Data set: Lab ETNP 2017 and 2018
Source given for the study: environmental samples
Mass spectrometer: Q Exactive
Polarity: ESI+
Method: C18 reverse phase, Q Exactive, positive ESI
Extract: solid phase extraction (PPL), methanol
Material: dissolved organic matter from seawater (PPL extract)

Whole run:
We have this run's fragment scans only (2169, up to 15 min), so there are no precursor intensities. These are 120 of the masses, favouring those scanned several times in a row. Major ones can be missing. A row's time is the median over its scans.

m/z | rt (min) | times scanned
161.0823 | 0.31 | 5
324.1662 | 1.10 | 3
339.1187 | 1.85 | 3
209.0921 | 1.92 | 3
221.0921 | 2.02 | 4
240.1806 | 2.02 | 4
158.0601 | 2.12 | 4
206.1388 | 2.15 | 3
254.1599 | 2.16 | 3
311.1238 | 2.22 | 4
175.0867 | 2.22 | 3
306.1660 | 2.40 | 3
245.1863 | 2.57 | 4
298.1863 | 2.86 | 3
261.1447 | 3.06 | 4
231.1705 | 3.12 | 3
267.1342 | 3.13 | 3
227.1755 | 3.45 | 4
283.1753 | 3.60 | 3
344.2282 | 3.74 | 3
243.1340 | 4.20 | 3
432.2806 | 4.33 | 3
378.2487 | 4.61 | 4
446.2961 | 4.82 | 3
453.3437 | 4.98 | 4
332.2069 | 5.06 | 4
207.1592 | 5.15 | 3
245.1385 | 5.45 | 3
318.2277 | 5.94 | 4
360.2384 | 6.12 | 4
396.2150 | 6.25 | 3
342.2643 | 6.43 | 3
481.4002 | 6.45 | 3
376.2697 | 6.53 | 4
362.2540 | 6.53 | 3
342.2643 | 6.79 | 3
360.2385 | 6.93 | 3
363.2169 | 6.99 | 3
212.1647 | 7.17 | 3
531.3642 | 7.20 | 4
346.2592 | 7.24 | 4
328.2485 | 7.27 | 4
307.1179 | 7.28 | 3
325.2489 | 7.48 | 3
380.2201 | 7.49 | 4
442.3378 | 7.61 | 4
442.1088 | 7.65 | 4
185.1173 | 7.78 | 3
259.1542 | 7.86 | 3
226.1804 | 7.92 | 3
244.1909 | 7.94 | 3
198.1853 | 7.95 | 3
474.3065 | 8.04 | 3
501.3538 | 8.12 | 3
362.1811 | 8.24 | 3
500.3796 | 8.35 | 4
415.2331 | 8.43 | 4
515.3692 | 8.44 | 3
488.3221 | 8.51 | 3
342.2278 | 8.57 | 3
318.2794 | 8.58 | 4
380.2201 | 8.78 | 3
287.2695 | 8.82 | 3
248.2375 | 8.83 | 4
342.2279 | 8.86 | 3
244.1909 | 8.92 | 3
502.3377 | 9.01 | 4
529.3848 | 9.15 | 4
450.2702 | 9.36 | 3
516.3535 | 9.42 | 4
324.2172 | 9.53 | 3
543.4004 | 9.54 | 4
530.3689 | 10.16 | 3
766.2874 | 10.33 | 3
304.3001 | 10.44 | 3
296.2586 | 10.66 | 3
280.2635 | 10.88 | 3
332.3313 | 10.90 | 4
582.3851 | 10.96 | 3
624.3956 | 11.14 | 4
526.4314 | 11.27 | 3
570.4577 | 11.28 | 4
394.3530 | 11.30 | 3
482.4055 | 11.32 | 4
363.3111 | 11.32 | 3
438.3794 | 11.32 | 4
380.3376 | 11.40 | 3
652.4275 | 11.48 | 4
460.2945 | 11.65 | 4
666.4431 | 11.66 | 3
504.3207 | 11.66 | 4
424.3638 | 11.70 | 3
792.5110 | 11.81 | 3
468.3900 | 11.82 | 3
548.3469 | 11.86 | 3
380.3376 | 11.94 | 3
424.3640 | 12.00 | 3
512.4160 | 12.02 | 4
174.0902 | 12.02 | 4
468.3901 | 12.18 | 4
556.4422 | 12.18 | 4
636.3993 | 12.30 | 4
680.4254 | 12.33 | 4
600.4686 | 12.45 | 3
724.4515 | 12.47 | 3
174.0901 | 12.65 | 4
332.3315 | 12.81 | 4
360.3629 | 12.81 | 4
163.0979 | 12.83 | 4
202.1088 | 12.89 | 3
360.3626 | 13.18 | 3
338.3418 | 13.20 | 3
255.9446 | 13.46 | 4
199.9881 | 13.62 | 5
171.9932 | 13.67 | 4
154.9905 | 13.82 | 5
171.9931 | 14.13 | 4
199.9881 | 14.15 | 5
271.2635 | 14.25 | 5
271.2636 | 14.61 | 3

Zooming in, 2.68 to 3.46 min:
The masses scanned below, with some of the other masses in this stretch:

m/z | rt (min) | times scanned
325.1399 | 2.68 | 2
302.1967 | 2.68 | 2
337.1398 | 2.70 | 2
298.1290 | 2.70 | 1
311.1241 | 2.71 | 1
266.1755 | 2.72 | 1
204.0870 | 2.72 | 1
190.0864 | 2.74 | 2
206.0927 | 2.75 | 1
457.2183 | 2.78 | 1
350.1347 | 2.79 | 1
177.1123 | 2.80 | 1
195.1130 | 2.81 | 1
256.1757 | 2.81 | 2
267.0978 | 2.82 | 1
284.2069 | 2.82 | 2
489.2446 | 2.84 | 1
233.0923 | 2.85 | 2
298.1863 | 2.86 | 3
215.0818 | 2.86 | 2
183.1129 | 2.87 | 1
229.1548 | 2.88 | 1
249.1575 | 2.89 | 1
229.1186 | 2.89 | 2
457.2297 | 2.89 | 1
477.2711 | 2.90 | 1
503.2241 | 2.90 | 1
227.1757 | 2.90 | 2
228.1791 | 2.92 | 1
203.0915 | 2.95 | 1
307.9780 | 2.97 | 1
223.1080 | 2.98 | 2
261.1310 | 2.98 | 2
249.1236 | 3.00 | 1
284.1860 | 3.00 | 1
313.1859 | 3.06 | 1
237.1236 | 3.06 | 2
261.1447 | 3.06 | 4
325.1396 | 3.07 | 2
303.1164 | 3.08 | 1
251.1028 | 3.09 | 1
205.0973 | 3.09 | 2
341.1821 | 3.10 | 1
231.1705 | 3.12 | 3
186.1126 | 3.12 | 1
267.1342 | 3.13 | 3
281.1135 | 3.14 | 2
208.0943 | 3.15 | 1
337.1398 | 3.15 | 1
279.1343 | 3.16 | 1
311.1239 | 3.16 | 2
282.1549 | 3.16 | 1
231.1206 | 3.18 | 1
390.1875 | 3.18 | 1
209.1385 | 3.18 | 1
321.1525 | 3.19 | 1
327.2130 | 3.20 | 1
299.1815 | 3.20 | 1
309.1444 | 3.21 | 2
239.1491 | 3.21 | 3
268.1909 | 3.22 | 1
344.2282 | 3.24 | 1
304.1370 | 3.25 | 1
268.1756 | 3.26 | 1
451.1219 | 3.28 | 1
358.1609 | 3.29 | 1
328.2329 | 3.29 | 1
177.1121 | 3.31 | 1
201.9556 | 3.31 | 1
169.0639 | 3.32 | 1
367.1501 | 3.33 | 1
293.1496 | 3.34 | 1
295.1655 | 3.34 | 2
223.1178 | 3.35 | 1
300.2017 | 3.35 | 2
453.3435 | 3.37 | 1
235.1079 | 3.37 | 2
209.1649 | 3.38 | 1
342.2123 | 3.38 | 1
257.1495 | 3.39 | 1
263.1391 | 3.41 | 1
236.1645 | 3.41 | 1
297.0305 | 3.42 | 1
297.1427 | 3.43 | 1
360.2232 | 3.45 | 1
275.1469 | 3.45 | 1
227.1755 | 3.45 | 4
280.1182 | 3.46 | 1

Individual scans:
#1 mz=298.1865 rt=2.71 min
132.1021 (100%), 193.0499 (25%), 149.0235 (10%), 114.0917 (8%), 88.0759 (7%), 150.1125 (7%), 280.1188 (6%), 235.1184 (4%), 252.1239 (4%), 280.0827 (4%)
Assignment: The ion is C12H28NO7+. This scan alone may not settle the call.
Fragment ions:
- 150.1125 = C6H16NO3+

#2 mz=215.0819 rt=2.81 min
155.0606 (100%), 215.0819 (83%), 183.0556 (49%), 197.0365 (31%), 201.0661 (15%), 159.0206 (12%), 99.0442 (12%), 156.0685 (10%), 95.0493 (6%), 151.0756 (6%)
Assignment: Ion C12H11N2O2+, likely [M+H]+ of C12H10N2O2; structure open.
Fragment ions:
- 215.0819 = C12H11N2O2+ precursor
- 201.0661 = C11H9N2O2+ (CH2 lost)
- 183.0556 = C11H7N2O+ (CH4O lost)
- 155.0606 = C10H7N2+ (C2H4O2 lost)
- 99.0442 = C5H7O2+
- 95.0493 = C6H7O+

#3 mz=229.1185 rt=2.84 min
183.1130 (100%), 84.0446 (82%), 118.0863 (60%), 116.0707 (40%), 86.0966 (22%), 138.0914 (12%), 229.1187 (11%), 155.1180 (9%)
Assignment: [M+H]+ of Pyroglutamylvaline (C10H16N2O4); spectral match. CC(C)C(NC(=O)C1CCC(=O)N1)C(=O)O. Class: Carboxylic acids and derivatives.
Fragment ions:
- 229.1187 = C10H17N2O4+ precursor
- 183.1130 = C9H15N2O2+ (CH2O2 lost)
- 155.1180 = C8H15N2O+ (C2H2O3 lost)
- 138.0914 = C8H12NO+ (C2H5NO3 lost)
- 118.0863 = C5H12NO2+
- 116.0707 = C5H10NO2+
- 86.0966 = C5H12N+
- 84.0446 = C4H6NO+ (piece *C1CCC(=O)N1)

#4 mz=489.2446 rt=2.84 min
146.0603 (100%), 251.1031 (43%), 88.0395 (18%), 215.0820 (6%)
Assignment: Formula candidates: C22H37N2O10+, score 0.81. Assuming C22H37N2O10+: fragment formulas: 251.1031 C12H15N2O4+, 215.0820 C12H11N2O2+, 146.0603 C9H8NO+, 88.0395 C3H6NO2+. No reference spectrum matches.

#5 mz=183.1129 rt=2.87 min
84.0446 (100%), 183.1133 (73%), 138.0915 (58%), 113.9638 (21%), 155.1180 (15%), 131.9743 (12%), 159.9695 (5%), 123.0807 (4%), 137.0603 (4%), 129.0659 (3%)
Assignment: Ion formula probably C9H15N2O2+. May be an in-source fragment.
Fragment ions:
- 183.1133 = C9H15N2O2+ precursor
- 155.1180 = C8H15N2O+ (CO lost)
- 138.0915 = C8H12NO+ (CH3NO lost)
- 84.0446 = C4H6NO+ (C5H9NO lost)

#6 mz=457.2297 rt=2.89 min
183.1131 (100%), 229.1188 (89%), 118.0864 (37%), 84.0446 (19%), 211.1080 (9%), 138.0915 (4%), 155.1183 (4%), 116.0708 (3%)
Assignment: Elutes with scan 3, and the two masses fit one molecule, C10H16N2O4, as [M+H]+ there and [2M+H]+ here. So this ion is probably C20H33N4O8+.
Fragment ions:
- 229.1188 = C10H17N2O4+
- 211.1080 = C10H15N2O3+
- 183.1131 = C9H15N2O2+
- 138.0915 = C8H12NO+
- 118.0864 = C5H12NO2+
- 84.0446 = C4H6NO+

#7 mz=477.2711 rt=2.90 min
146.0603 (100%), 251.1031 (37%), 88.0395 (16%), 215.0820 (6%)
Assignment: Fragments with one fitting formula: 88.0395 C3H6NO2+. Formula candidates: C24H37N4O6+, score 0.49. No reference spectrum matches.

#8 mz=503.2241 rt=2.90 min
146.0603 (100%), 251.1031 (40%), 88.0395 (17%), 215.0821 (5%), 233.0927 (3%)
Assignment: Formula candidates: C22H35N2O11+, score 0.64. Assuming C22H35N2O11+: assigned product ions: 251.1031 C12H15N2O4+, 215.0821 C12H11N2O2+, 146.0603 C9H8NO+, 88.0395 C3H6NO2+. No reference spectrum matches.

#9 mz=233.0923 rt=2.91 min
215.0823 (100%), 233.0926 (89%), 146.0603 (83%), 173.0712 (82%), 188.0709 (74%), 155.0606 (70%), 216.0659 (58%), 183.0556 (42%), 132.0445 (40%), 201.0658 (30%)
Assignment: The ion is C12H13N2O3+.
Fragment ions:
- 233.0926 = C12H13N2O3+ precursor
- 216.0659 = C12H10NO3+ (NH3 lost)
- 215.0823 = C12H11N2O2+ (H2O lost)
- 201.0658 = C11H9N2O2+ (CH4O lost)
- 188.0709 = C11H10NO2+ (CH3NO lost)
- 183.0556 = C11H7N2O+
- 173.0712 = C10H9N2O+ (C2H4O2 lost)
- 155.0606 = C10H7N2+ (C2H6O3 lost)
- 146.0603 = C9H8NO+ (C3H5NO2 lost)
- 132.0445 = C8H6NO+

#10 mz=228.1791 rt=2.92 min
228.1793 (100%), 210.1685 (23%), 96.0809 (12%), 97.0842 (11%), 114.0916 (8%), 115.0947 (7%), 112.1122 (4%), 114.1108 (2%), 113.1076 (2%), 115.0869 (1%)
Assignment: The ion is C12H23N2O2+. What was isolated is the M+1 isotope of that ion.

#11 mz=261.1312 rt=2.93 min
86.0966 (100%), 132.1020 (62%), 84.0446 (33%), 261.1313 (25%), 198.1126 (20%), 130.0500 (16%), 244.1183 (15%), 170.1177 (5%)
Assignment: Fragments with one fitting formula: 170.1177 C9H16NO2+, 132.1020 C6H14NO2+, 86.0966 C5H12N+, 84.0446 C4H6NO+. Possible markers: 86.0966 (leucine or isoleucine immonium), 84.0446 (glutamate or glutamine fragment). No formula scored well. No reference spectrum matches.

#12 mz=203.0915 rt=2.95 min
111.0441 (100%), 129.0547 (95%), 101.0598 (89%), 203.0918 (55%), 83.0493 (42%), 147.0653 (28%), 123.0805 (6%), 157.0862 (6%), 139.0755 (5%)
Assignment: Ion C9H15O5+, likely [M+H]+ of C9H14O5; structure open.
Ranked candidates:
- 6-(2,3-dihydroxypropoxy)-6-oxohexanoic acid, O=C(O)CCCCC(=O)OCC(O)CO as [M+H-H2O]+: 9%
- 6-(oxiran-2-ylmethoxy)-6-oxohexanoic acid, O=C(O)CCCCC(=O)OCC1CO1 as [M+H]+: 3%
- O=C1CCCCC(=O)OCC(O)CO1 as [M+H]+ (in silico): 3%
- something else: 85%
Fragment ions:
- 203.0918 = C9H15O5+ precursor
- 157.0862 = C8H13O3+ (CH2O2 lost)
- 147.0653 = C6H11O4+ (C3H4O lost)
- 139.0755 = C8H11O2+ (CH2O2 + H2O lost)
- 129.0547 = C6H9O3+ (C3H6O2 lost)
- 123.0805 = C8H11O+ (CH4O4 lost)
- 111.0441 = C6H7O2+ (C3H8O3 lost)
- 101.0598 = C5H9O2+
- 83.0493 = C5H7O+

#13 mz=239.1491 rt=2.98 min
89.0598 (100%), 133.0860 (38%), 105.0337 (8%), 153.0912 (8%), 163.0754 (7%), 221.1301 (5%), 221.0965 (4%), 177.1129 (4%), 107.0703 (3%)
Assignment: Likely pentaethylene glycol, OCCOCCOCCOCCOCCO (C10H22O6, [M+H]+). Likely class: Organooxygen compounds.
Ranked candidates for C10H22O6 [M+H]+:
- pentaethylene glycol, OCCOCCOCCOCCOCCO: 81%
- something else: 19%
Fragment ions:
- 153.0912 = C9H13O2+
- 133.0860 = C6H13O3+ (piece *CCOCCOCCO)
- 105.0337 = C7H5O+
- 89.0598 = C4H9O2+ (piece *CCOCCO)

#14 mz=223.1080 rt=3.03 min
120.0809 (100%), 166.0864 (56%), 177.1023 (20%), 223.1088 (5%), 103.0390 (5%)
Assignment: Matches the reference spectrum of Glycyl-L-phenylalanine. Formula C11H14N2O3, ion [M+H]+, structure NCC(=O)NC(Cc1ccccc1)C(=O)O. Class: Carboxylic acids and derivatives.
Fragment ions:
- 223.1088 = C11H15N2O3+ precursor
- 177.1023 = C10H13N2O+ (CH2O2 lost)
- 166.0864 = C9H12NO2+ (piece *NC(Cc1ccccc1)C(=O)O)
- 120.0809 = C8H10N+ phenylalanine immonium

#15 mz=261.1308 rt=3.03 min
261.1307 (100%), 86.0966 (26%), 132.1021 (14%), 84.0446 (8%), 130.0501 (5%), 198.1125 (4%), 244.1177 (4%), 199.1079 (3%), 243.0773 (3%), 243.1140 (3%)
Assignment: Fragments with one fitting formula: 132.1021 C6H14NO2+, 86.0966 C5H12N+, 84.0446 C4H6NO+. Possible markers: 86.0966 (leucine or isoleucine immonium), 84.0446 (glutamate or glutamine fragment). No formula scored well. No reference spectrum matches.

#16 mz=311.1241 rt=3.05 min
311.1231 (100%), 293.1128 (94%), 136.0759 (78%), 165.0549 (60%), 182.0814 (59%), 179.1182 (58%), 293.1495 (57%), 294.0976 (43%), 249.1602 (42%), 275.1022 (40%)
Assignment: Ion C14H19N2O6+, likely [M+H]+ of C14H18N2O6; structure open. Likely class: Carboxylic acids and derivatives.
Ranked candidates for C14H18N2O6 [M+H]+:
- Glutamyltyrosine, NC(CCC(=O)NC(Cc1ccc(O)cc1)C(=O)O)C(=O)O: 20%
- alpha-Glutamyl-Tyrosine, NC(CCC(=O)O)C(=O)NC(Cc1ccc(O)cc1)C(=O)O: 18%
- something else: 62%
Fragment ions:
- 311.1231 = C14H19N2O6+ precursor
- 294.0976 = C14H16NO6+ (NH3 lost)
- 293.1128 = C14H17N2O5+ (H2O lost)
- 275.1022 = C14H15N2O4+ (2 H2O lost)
- 182.0814 = C9H12NO3+
- 179.1182 = C10H15N2O+
- 165.0549 = C9H9O3+
- 136.0759 = C8H10NO+

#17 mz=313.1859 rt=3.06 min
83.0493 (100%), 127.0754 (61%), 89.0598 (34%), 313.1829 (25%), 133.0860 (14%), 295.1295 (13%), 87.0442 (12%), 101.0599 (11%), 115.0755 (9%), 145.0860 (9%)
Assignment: Ion C13H29O8+, likely [M+H]+ of C13H28O8; structure open.
Ranked candidates for C13H28O8 [M+H]+:
- pentaerythritol ethoxylate (3/4 EO/OH), OCCOCC(COCCO)(COCCO)COCCO: 16%
- OCCOCCOCC(CO)(COCCO)COCCO: 5%
- something else: 79%
Fragment ions:
- 313.1829 = C13H29O8+ precursor
- 145.0860 = C7H13O3+
- 133.0860 = C6H13O3+
- 127.0754 = C7H11O2+
- 115.0755 = C6H11O2+
- 101.0599 = C5H9O2+
- 89.0598 = C4H9O2+
- 87.0442 = C4H7O2+
- 83.0493 = C5H7O+

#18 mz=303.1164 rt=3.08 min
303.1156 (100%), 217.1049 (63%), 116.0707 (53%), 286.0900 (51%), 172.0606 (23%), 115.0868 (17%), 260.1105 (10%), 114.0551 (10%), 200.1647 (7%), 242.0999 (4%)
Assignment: Precursor loses NH3 to 286.0900, HNCO to 260.1105. Formula candidates: C16H19N2O2S+, score 0.89. Assuming C16H19N2O2S+: assigned ions: 286.0900 C16H16NO2S+, 260.1105 C15H18NOS+, 242.0999 C15H16NS+, 217.1049 C14H17S+, 116.0707 C5H10NO2+, 115.0868 C5H11N2O+, 114.0551 C5H8NO2+. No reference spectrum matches.

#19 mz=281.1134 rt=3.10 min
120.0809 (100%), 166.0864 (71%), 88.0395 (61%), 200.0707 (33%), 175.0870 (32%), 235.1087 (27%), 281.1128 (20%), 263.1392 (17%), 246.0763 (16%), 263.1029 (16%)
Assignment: Asp-Phe, C13H16N2O5, [M+H]+, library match (level 2). SMILES NC(CC(=O)O)C(=O)NC(Cc1ccccc1)C(=O)O. Class: Organic acids and derivatives > Carboxylic acids and derivatives.
Fragment ions:
- 281.1128 = C13H17N2O5+ precursor
- 263.1029 = C13H15N2O4+ (H2O lost)
- 246.0763 = C13H12NO4+ (H2O + NH3 lost)
- 235.1087 = C12H15N2O3+ (CH2O2 lost)
- 200.0707 = C12H10NO2+
- 175.0870 = C10H11N2O+
- 166.0864 = C9H12NO2+ (piece *NC(Cc1ccccc1)C(=O)O)
- 120.0809 = C8H10N+ phenylalanine immonium
- 88.0395 = C3H6NO2+

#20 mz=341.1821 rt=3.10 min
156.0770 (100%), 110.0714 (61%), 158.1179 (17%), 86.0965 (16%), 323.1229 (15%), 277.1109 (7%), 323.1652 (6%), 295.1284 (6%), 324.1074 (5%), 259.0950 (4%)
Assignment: Ion C15H25N4O5+, likely [M+H]+ of C15H24N4O5; structure open. Likely class: Carboxylic acids and derivatives.
Fragment ions:
- 295.1284 = C14H19N2O5+ (CH6N2 lost)
- 158.1179 = C8H16NO2+
- 156.0770 = C6H10N3O2+
- 110.0714 = C5H8N3+
- 86.0965 = C5H12N+

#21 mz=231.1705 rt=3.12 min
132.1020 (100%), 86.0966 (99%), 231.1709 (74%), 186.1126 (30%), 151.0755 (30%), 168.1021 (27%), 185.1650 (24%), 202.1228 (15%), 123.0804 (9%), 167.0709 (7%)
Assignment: Ion C11H23N2O3+, likely [M+H]+ of C11H22N2O3; structure open. Likely class: Carboxylic acids and derivatives.
Ranked candidates for C11H22N2O3 [M+H]+:
- Valylleucine, CC(C)CC(NC(=O)C(N)C(C)C)C(=O)O: 19%
- ValylIsoleucine, CCC(C)C(NC(=O)C(N)C(C)C)C(=O)O: 17%
- something else: 64%
Fragment ions:
- 231.1709 = C11H23N2O3+ precursor
- 186.1126 = C9H16NO3+ (C2H7N lost)
- 185.1650 = C10H21N2O+ (CH2O2 lost)
- 168.1021 = C9H14NO2+
- 132.1020 = C6H14NO2+ (C5H9NO lost)
- 123.0804 = C8H11O+
- 86.0966 = C5H12N+

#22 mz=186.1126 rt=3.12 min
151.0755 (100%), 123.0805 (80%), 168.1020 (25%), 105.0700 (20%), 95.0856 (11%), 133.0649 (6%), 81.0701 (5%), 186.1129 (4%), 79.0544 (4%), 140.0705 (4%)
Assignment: The ion is C9H16NO3+.
Fragment ions:
- 186.1129 = C9H16NO3+ precursor
- 168.1020 = C9H14NO2+ (H2O lost)
- 151.0755 = C9H11O2+ (H2O + NH3 lost)
- 133.0649 = C9H9O+ (2 H2O + NH3 lost)
- 123.0805 = C8H11O+ (CH5NO2 lost)
- 105.0700 = C8H9+
- 95.0856 = C7H11+ (C2H5NO3 lost)
- 81.0701 = C6H9+

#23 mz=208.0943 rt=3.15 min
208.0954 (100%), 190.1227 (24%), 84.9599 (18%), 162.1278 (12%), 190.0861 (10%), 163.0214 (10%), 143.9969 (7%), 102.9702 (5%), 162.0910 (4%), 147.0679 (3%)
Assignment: The ion is C9H15NNaO3+. Another ion of the same compound would help confirm this.

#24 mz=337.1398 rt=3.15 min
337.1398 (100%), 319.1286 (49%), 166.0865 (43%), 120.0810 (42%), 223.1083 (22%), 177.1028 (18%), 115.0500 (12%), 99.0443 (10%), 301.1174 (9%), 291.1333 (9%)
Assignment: Ion C16H21N2O6+, likely [M+H]+ of C16H20N2O6; structure open. Likely class: Carboxylic acids and derivatives.
Fragment ions:
- 337.1398 = C16H21N2O6+ precursor
- 319.1286 = C16H19N2O5+ (H2O lost)
- 291.1333 = C15H19N2O4+ (CH2O2 lost)
- 223.1083 = C11H15N2O3+
- 177.1028 = C10H13N2O+
- 166.0865 = C9H12NO2+
- 120.0810 = C8H10N+
- 115.0500 = C4H7N2O2+
- 99.0443 = C5H7O2+

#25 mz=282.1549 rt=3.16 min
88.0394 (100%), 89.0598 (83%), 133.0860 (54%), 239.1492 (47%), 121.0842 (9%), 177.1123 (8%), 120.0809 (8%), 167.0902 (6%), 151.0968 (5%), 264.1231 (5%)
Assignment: Tentatively NC(=O)OCCOCCOCCOCCOCCO (C11H23NO7, [M+H]+). Likely class: Carboxylic acids and derivatives.
Ranked candidates for C11H23NO7 [M+H]+:
- NC(=O)OCCOCCOCCOCCOCCO: 68%
- something else: 32%
Fragment ions:
- 239.1492 = C10H23O6+ (HNCO lost)
- 177.1123 = C8H17O4+
- 151.0968 = C6H15O4+
- 133.0860 = C6H13O3+
- 120.0809 = C8H10N+
- 89.0598 = C4H9O2+
- 88.0394 = C3H6NO2+

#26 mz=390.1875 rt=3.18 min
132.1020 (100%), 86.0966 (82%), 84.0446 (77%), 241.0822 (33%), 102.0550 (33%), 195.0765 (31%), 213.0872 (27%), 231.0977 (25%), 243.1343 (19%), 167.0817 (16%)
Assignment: Tentatively Glu-Glu-Leu, CC(C)CC(NC(=O)C(CCC(=O)O)NC(=O)C(N)CCC(=O)O)C(=O)O or a related isomer (C16H27N3O8, [M+H]+). Likely class: Polypeptides.
Ranked candidates for C16H27N3O8 [M+H]+:
- Glu-Glu-Leu, CC(C)CC(NC(=O)C(CCC(=O)O)NC(=O)C(N)CCC(=O)O)C(=O)O: 34%
- Glu-Glu-Ile, CCC(C)C(NC(=O)C(CCC(=O)O)NC(=O)C(N)CCC(=O)O)C(=O)O: 10%
- something else: 56%
Fragment ions:
- 243.1343 = C11H19N2O4+
- 241.0822 = C10H13N2O5+
- 231.0977 = C9H15N2O5+
- 213.0872 = C9H13N2O4+
- 195.0765 = C9H11N2O3+
- 167.0817 = C8H11N2O2+
- 132.1020 = C6H14NO2+
- 102.0550 = C4H8NO2+
- 86.0966 = C5H12N+
- 84.0446 = C4H6NO+

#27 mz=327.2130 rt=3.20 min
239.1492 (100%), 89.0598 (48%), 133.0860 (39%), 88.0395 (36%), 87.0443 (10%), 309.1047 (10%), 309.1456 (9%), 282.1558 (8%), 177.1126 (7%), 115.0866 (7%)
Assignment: Ion C13H31N2O7+, likely [M+NH4]+ of C13H27NO7; structure open.
Fragment ions:
- 282.1558 = C11H24NO7+ (C2H7N lost)
- 239.1492 = C10H23O6+ (C3H8N2O lost)
- 177.1126 = C8H17O4+
- 133.0860 = C6H13O3+
- 115.0866 = C5H11N2O+
- 89.0598 = C4H9O2+
- 88.0395 = C3H6NO2+
- 87.0443 = C4H7O2+

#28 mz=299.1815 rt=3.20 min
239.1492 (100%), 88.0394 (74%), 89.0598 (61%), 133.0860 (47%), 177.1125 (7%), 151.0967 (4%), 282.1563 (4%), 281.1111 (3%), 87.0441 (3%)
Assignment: Comes out with scan 25, and together they fit one molecule, C11H23NO7, as [M+H]+ there and [M+NH4]+ here. Likely NC(=O)OCCOCCOCCOCCOCCO (C11H23NO7, [M+NH4]+).
Ranked candidates for C11H23NO7 [M+NH4]+:
- NC(=O)OCCOCCOCCOCCOCCO: 74%
- something else: 26%
Fragment ions:
- 239.1492 = C10H23O6+ (piece *OCCOCCOCCOCCOCCO)
- 177.1125 = C8H17O4+ (piece *CCOCCOCCOCCO)
- 151.0967 = C6H15O4+ (piece *OCCOCCOCCO)
- 133.0860 = C6H13O3+ (piece *CCOCCOCCO)
- 89.0598 = C4H9O2+ (piece *CCOCCO)
- 88.0394 = C3H6NO2+

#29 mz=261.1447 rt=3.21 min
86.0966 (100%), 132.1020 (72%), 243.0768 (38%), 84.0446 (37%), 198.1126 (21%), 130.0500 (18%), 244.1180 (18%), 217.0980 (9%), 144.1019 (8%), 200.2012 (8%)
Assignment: Ion C11H21N2O5+, likely [M+H]+ of C11H20N2O5; structure open. Likely class: Carboxylic acids and derivatives.
Fragment ions:
- 244.1180 = C11H18NO5+ (NH3 lost)
- 198.1126 = C10H16NO3+ (CH5NO2 lost)
- 144.1019 = C7H14NO2+
- 132.1020 = C6H14NO2+
- 130.0500 = C5H8NO3+
- 86.0966 = C5H12N+
- 84.0446 = C4H6NO+

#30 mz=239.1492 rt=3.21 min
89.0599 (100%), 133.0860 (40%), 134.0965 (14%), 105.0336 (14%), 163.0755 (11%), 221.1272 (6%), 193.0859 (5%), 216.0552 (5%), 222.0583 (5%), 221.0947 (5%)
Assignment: Tentatively pentaethylene glycol, OCCOCCOCCOCCOCCO or a related isomer (C10H22O6, [M+H]+). Likely class: Organooxygen compounds.
Ranked candidates for C10H22O6 [M+H]+:
- pentaethylene glycol, OCCOCCOCCOCCOCCO: 43%
- something else: 57%
Fragment ions:
- 133.0860 = C6H13O3+
- 105.0336 = C7H5O+
- 89.0599 = C4H9O2+

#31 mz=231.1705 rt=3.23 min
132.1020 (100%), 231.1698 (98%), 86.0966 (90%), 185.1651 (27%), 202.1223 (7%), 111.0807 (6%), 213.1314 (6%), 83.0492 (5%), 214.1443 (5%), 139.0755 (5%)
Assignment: Ion C11H23N2O3+, likely [M+H]+ of C11H22N2O3; structure open. Likely class: Carboxylic acids and derivatives.
Ranked candidates for C11H22N2O3 [M+H]+:
- Valylleucine, CC(C)CC(NC(=O)C(N)C(C)C)C(=O)O: 25%
- ValylIsoleucine, CCC(C)C(NC(=O)C(N)C(C)C)C(=O)O: 11%
- Leucylvaline, CC(C)CC(N)C(=O)NC(C(=O)O)C(C)C: 4%
- something else: 60%
Fragment ions:
- 231.1698 = C11H23N2O3+ precursor
- 214.1443 = C11H20NO3+ (NH3 lost)
- 185.1651 = C10H21N2O+ (CH2O2 lost)
- 139.0755 = C8H11O2+
- 132.1020 = C6H14NO2+ (C5H9NO lost)
- 111.0807 = C7H11O+
- 86.0966 = C5H12N+
- 83.0492 = C5H7O+

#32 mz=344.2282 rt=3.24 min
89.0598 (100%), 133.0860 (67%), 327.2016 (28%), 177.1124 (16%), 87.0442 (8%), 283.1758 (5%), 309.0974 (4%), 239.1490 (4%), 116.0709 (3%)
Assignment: Best structure, with high confidence: heptaethylene glycol, OCCOCCOCCOCCOCCOCCOCCO (C14H30O8, [M+NH4]+). Likely class: Organooxygen compounds.
Ranked candidates for C14H30O8 [M+NH4]+:
- heptaethylene glycol, OCCOCCOCCOCCOCCOCCOCCO: 95%
- something else: 5%
Fragment ions:
- 327.2016 = C14H31O8+ (NH3 lost)
- 283.1758 = C12H27O7+ (piece *OCCOCCOCCOCCOCCOCCO)
- 177.1124 = C8H17O4+ (piece *CCOCCOCCOCCO)
- 133.0860 = C6H13O3+ (piece *CCOCCOCCO)
- 89.0598 = C4H9O2+ (piece *CCOCCO)
- 87.0442 = C4H7O2+

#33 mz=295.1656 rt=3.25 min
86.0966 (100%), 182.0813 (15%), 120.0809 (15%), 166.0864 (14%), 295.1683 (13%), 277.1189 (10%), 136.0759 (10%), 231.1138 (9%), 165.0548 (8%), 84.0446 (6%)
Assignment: Tentatively H-Leu-Tyr-OH, CC(C)CC(N)C(=O)NC(Cc1ccc(O)cc1)C(=O)O or a related isomer (C15H22N2O4, [M+H]+). Likely class: Carboxylic acids and derivatives.
Fragment ions:
- 295.1683 = C15H23N2O4+ precursor
- 231.1138 = C13H15N2O2+
- 182.0813 = C9H12NO3+
- 166.0864 = C9H12NO2+
- 165.0548 = C9H9O3+
- 136.0759 = C8H10NO+
- 120.0809 = C8H10N+
- 86.0966 = C5H12N+
- 84.0446 = C4H6NO+

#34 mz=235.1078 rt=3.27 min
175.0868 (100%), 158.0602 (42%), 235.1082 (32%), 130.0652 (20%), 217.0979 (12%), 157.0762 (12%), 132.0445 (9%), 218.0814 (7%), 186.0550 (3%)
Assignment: Ion C12H15N2O3+, likely [M+H]+ of C12H14N2O3; structure open.
Ranked candidates for C12H14N2O3 [M+H]+:
- COC(=O)C(N)CC1C(=O)Nc2ccccc21 (in silico): 15%
- COC(=O)CC1c2ccccc2NC(=O)C1N: 5%
- COC(=O)C1CC2c3ccccc3NOC2N1: 5%
- COC(=O)C1CC2(O)c3ccccc3NC2N1: 5%
- something else: 70%
Fragment ions:
- 235.1082 = C12H15N2O3+ precursor
- 218.0814 = C12H12NO3+ (NH3 lost)
- 217.0979 = C12H13N2O2+ (H2O lost)
- 175.0868 = C10H11N2O+ (C2H4O2 lost)
- 158.0602 = C10H8NO+ (C2H7NO2 lost)
- 157.0762 = C10H9N2+ (C2H6O3 lost)
- 132.0445 = C8H6NO+
- 130.0652 = C9H8N+

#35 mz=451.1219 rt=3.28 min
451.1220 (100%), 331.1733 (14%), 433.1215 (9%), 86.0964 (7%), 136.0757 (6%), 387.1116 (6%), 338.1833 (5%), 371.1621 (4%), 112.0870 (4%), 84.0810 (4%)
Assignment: Fragments with one fitting formula: 136.0757 C8H10NO+, 112.0870 C5H10N3+, 86.0964 C5H12N+, 84.0810 C5H10N+. Possible markers: 136.0757 (tyrosine immonium), 86.0964 (leucine or isoleucine immonium), 84.0810 (lysine or pipecolate immonium). No formula scored well. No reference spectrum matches.

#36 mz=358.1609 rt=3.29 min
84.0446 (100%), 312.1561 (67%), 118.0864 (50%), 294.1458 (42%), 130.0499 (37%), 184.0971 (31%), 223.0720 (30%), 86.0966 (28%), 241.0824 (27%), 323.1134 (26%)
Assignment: Ion formula probably C15H24N3O7+.
Fragment ions:
- 312.1561 = C14H22N3O5+ (CH2O2 lost)
- 294.1458 = C14H20N3O4+ (CH2O2 + H2O lost)
- 241.0824 = C10H13N2O5+
- 223.0720 = C10H11N2O4+
- 184.0971 = C9H14NO3+
- 130.0499 = C5H8NO3+
- 118.0864 = C5H12NO2+
- 86.0966 = C5H12N+
- 84.0446 = C4H6NO+

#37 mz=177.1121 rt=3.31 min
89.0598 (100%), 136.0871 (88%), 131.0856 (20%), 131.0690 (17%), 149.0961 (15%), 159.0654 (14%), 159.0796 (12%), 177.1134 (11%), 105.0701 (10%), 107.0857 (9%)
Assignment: Ion formula probably C8H17O4+.

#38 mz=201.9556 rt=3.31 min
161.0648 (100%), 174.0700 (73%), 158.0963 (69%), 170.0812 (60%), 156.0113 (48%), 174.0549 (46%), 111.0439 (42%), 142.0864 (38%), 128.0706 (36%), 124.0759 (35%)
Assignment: No formula scored well. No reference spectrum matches.

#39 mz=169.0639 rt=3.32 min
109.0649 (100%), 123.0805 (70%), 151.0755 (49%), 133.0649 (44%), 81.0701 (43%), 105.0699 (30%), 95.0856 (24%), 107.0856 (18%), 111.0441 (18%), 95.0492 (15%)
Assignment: Fragments with one fitting formula: 107.0856 C8H11+, 105.0699 C8H9+, 95.0856 C7H11+, 95.0492 C6H7O+, 81.0701 C6H9+. No formula scored well. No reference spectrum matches.

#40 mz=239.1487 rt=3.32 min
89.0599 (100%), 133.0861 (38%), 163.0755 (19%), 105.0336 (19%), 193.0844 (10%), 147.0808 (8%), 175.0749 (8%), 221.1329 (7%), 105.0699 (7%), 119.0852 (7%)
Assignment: Fragments with one fitting formula: 133.0861 C6H13O3+, 89.0599 C4H9O2+. Possible markers: 133.0861 (polyethylene glycol unit), 89.0599 (polyethylene glycol unit). Formula candidates: C10H23O6+, score 0.30. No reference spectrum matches.

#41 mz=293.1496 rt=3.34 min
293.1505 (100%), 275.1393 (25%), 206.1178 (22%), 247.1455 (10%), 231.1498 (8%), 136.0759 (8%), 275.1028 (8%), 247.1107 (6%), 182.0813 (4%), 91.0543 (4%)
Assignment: The ion is C15H21N2O4+.
Ranked candidates for C15H20N2O4 [M+H]+:
- Epiderstatin, CC1CC(C)C(O)=NC1=CC(=O)CC1CC(=O)N=C(O)C1: 6%
- Bripiodionen, CC(C)C1OC(=C2C(=O)C(CC(N)=O)N=C2O)C=CC1C: 5%
- something else: 89%
Fragment ions:
- 293.1505 = C15H21N2O4+ precursor
- 275.1393 = C15H19N2O3+ (H2O lost)
- 231.1498 = C14H19N2O+ (CH2O3 lost)
- 206.1178 = C12H16NO2+ (C3H5NO2 lost)
- 182.0813 = C9H12NO3+
- 136.0759 = C8H10NO+
- 91.0543 = C7H7+

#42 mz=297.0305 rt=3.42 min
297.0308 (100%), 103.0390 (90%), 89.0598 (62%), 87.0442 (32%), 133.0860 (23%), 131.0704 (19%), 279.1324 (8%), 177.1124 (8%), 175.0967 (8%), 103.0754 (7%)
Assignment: The ion is C13H10N2NaO3S+. Another ion of the same compound would help confirm this.

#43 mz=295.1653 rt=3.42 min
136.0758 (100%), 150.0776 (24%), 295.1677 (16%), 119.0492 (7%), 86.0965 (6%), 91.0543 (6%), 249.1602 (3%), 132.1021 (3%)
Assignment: H-Tyr-Leu-OH, CC(C)CC(NC(=O)C(N)Cc1ccc(O)cc1)C(=O)O or a close isomer (C15H22N2O4, [M+H]+). Likely class: Carboxylic acids and derivatives.
Ranked candidates for C15H22N2O4 [M+H]+:
- H-Tyr-Leu-OH, CC(C)CC(NC(=O)C(N)Cc1ccc(O)cc1)C(=O)O: 20%
- H-Tyr-Ile-OH, CCC(C)C(NC(=O)C(N)Cc1ccc(O)cc1)C(=O)O: 9%
- something else: 71%
Fragment ions:
- 295.1677 = C15H23N2O4+ precursor
- 136.0758 = C8H10NO+
- 119.0492 = C8H7O+
- 91.0543 = C7H7+
- 86.0965 = C5H12N+

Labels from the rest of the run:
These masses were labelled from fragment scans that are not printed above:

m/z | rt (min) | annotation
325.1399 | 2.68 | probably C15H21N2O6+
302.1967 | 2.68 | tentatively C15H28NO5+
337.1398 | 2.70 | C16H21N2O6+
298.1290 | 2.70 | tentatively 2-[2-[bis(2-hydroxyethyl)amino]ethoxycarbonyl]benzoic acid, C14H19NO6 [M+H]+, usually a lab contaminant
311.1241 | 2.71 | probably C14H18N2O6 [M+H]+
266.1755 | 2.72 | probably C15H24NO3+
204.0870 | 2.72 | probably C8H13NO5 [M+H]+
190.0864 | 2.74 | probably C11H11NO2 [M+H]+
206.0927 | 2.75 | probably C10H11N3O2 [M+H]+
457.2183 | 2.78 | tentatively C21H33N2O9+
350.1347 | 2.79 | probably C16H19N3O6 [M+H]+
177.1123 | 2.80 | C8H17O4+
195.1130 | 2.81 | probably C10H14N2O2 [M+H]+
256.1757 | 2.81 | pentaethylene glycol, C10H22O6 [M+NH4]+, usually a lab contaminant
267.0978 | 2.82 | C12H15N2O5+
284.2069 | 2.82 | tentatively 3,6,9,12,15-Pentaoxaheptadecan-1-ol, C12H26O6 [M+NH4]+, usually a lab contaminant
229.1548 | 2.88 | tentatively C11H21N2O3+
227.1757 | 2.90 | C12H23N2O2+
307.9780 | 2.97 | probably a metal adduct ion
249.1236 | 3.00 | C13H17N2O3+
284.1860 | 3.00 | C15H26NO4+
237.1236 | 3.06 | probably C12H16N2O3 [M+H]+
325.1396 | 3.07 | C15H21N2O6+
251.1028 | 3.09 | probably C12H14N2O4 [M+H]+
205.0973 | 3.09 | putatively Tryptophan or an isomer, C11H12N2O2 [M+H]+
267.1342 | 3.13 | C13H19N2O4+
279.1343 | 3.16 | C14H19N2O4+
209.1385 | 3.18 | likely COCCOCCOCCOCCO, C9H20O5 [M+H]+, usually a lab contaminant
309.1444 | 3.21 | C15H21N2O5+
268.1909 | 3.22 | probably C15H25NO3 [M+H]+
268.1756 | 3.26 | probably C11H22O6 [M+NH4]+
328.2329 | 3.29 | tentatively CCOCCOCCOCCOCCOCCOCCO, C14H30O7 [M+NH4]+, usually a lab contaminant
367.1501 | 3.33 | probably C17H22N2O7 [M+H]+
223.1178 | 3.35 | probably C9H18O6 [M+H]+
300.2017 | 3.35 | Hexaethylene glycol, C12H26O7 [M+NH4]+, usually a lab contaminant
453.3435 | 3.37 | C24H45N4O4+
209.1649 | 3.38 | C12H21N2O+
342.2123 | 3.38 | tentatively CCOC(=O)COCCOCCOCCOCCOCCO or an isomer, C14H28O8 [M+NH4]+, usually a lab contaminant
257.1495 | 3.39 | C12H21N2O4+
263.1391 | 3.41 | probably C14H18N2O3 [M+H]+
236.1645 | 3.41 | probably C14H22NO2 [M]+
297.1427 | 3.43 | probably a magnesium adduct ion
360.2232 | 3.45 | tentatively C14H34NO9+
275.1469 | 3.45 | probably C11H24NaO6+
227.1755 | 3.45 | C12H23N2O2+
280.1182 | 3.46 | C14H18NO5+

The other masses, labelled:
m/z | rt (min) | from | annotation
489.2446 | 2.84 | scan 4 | unlabelled
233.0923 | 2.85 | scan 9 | C12H13N2O3+
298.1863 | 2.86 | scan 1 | probably C12H28NO7+
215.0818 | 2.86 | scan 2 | probably C12H10N2O2 [M+H]+
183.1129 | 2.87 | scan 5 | tentatively C9H15N2O2+
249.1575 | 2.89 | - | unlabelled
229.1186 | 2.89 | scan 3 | putatively Pyroglutamylvaline, C10H16N2O4 [M+H]+
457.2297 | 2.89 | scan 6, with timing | probably [2M+H]+ of the molecule that gives 229.1186 (putatively Pyroglutamylvaline)
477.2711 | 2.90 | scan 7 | unlabelled
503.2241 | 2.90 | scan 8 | unlabelled
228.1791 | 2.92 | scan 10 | perhaps an isotope peak of C12H23N2O2+
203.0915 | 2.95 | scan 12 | probably C9H14O5 [M+H]+
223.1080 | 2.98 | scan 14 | putatively Glycyl-L-phenylalanine, C11H14N2O3 [M+H]+
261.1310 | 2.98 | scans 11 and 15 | unlabelled
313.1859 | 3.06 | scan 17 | probably C13H28O8 [M+H]+
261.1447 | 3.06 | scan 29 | probably C11H20N2O5 [M+H]+
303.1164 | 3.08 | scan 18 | unlabelled
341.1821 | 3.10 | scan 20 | probably C15H24N4O5 [M+H]+
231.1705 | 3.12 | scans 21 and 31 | probably C11H22N2O3 [M+H]+
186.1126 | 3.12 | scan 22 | C9H16NO3+
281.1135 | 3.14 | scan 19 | putatively Asp-Phe, C13H16N2O5 [M+H]+
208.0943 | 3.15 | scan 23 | probably C9H15NNaO3+
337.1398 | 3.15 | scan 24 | probably C16H20N2O6 [M+H]+
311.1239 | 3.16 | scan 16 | probably C14H18N2O6 [M+H]+
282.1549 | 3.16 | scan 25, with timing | probably [M+H]+ of the molecule that gives 299.1815 (likely NC(=O)OCCOCCOCCOCCOCCO), usually a lab contaminant
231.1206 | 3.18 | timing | probably [M+Na]+ of the molecule that gives 209.1385 (likely COCCOCCOCCOCCO), usually a lab contaminant
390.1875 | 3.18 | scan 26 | tentatively Glu-Glu-Leu or an isomer, C16H27N3O8 [M+H]+
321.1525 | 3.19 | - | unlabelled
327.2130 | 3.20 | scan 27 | probably C13H27NO7 [M+NH4]+
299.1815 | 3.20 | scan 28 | likely NC(=O)OCCOCCOCCOCCOCCO, C11H23NO7 [M+NH4]+, usually a lab contaminant
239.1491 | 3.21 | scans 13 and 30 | likely pentaethylene glycol, C10H22O6 [M+H]+, usually a lab contaminant
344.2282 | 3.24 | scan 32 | heptaethylene glycol, C14H30O8 [M+NH4]+, usually a lab contaminant
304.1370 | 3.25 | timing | probably [M+Na]+ of the molecule that gives 299.1815 (likely NC(=O)OCCOCCOCCOCCOCCO), usually a lab contaminant
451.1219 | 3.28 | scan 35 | unlabelled
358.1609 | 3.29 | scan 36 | tentatively C15H24N3O7+
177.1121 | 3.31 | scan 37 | tentatively C8H17O4+
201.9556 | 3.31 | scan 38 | unlabelled
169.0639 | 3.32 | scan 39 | unlabelled
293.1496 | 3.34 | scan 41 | C15H21N2O4+
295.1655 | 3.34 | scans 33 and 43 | H-Tyr-Leu-OH or an isomer, C15H22N2O4 [M+H]+
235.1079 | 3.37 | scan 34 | probably C12H14N2O3 [M+H]+
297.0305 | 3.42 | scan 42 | probably C13H10N2NaO3S+

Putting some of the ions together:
- At 2.89 min, 2 masses probably come from one molecule, putatively Pyroglutamylvaline (C10H16N2O4): 229.1186 [M+H]+ and 457.2297 [2M+H]+.
- At 3.18 min, 2 masses probably come from one molecule, likely COCCOCCOCCOCCO (C9H20O5), usually a lab contaminant: 209.1385 [M+H]+ and 231.1206 [M+Na]+.
- At 3.20 min, 3 masses probably come from one molecule, likely NC(=O)OCCOCCOCCOCCOCCO (C11H23NO7), usually a lab contaminant: 299.1815 [M+NH4]+, 282.1549 [M+H]+ and 304.1370 [M+Na]+.